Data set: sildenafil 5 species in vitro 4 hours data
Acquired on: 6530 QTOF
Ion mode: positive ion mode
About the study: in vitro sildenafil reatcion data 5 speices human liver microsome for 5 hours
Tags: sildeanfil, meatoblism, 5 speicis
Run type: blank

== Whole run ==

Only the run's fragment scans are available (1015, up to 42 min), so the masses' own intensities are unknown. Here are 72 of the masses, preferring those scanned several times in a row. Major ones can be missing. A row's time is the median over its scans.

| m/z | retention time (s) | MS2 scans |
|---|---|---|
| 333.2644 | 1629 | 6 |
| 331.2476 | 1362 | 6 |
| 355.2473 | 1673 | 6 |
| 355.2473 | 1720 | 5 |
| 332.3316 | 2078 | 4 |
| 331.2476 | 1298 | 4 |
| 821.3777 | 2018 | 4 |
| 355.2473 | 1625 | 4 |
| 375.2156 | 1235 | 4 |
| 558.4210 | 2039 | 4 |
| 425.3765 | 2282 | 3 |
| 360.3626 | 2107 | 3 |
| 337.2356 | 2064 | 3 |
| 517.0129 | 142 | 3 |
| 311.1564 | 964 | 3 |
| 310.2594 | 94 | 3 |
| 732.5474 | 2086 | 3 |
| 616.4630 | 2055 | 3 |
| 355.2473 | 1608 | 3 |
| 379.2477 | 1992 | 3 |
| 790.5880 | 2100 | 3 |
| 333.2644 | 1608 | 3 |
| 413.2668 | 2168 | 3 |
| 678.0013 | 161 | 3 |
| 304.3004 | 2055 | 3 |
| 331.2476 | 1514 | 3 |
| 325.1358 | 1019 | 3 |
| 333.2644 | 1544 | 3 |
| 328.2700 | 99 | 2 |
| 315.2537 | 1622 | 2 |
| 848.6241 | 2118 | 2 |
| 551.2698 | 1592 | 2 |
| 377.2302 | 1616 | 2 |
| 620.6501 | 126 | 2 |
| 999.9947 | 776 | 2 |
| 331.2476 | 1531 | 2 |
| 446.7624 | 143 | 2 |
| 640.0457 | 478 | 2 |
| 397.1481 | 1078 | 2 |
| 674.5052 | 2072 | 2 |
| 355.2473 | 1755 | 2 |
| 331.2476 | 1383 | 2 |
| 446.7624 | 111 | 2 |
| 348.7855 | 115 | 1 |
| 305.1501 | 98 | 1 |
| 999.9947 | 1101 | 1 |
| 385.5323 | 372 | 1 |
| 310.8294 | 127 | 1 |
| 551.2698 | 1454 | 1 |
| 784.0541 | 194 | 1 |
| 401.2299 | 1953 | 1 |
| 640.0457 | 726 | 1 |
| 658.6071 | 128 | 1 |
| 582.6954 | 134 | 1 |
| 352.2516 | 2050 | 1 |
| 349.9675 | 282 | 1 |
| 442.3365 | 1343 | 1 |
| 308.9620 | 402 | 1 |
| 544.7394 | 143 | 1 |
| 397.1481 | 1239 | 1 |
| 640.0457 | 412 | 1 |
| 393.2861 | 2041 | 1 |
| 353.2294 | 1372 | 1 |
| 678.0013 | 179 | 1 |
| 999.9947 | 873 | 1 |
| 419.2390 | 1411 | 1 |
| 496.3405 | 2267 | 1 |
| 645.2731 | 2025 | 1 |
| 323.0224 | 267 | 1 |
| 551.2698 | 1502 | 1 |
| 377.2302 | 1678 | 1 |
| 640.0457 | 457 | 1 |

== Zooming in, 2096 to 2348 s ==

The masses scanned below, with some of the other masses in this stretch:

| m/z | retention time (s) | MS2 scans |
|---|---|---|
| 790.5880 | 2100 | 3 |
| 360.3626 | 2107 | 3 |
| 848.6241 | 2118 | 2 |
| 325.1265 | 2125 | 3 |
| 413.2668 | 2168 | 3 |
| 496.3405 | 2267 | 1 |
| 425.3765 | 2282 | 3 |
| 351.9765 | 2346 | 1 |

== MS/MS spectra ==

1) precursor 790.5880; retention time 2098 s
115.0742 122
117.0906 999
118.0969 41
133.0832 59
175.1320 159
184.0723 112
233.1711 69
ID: Likely CC(O)COC(C)COC(C)COC(C)COC(C)COC(C)COC(C)COC(C)COC(C)COC(C)COC(C)COC(C)COC(C)CO (C39H80O14, [M+NH4]+). Class: Organooxygen compounds.
Peaks: 117.0906 C6H13O2+
Candidates for C39H80O14 [M+NH4]+, with the chance of each: CC(O)COC(C)COC(C)COC(C)COC(C)COC(C)COC(C)COC(C)COC(C)COC(C)COC(C)COC(C)COC(C)CO 0.71; other 0.29

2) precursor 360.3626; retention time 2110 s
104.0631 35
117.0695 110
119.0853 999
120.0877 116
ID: Tentatively (4-ethylphenyl)methyl-dimethyl-tetradecylazanium, CCCCCCCCCCCCCC[N+](C)(C)Cc1ccc(CC)cc1 or a related isomer (C25H46N, [M]+). Class: Benzene and substituted derivatives.
Peaks: 119.0853 C9H11+; 117.0695 C9H9+

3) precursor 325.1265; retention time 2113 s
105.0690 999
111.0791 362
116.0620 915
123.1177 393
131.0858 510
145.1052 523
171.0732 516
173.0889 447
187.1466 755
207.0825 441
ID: Ion formula probably C16H21O7+. This scan alone may not settle the call. Much of the strong signal is not assigned to this ion.

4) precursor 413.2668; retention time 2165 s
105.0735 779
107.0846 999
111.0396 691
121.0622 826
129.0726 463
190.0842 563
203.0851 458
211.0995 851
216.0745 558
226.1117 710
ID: Ion formula probably C24H38NaO4+. This scan alone may not settle the call. Much of the strong signal is not assigned to this ion.

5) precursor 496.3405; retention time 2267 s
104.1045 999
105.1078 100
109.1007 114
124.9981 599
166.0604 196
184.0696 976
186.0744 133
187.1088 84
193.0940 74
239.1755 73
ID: Ion formula C24H51NO7P+; adduct and structure open. Much of the strong signal is not assigned to this ion.

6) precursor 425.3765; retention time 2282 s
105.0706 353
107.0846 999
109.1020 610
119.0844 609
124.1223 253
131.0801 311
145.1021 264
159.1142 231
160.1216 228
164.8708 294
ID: Ion formula C30H49O+; adduct and structure open. This scan alone may not settle the call. Much of the strong signal is not assigned to this ion.

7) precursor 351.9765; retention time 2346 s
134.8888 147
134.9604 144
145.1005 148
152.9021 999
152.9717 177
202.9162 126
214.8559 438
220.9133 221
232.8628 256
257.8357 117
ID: Likely inorganic or metal-containing ion.

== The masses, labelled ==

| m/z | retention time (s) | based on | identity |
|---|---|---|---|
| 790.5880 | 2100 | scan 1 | likely CC(O)COC(C)COC(C)COC(C)COC(C)COC(C)COC(C)COC(C)COC(C)COC(C)COC(C)COC(C)COC(C)CO, C39H80O14 [M+NH4]+, usually a lab contaminant |
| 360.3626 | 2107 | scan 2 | tentatively (4-ethylphenyl)methyl-dimethyl-tetradecylazanium or an isomer, C25H46N [M]+, usually a lab contaminant |
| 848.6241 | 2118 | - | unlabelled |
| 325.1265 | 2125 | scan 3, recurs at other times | tentatively C16H21O7+ (the spectrum may be mixed) (perhaps background, or a peak's tail) |
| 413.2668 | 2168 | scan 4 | tentatively C24H38NaO4+ (the spectrum may be mixed) |
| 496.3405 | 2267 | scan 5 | probably C24H51NO7P+ (the spectrum may be mixed) |
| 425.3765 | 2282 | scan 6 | probably C30H49O+ (the spectrum may be mixed) |
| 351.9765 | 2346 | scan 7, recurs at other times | probably an inorganic or metal-containing ion (perhaps background, or a peak's tail) |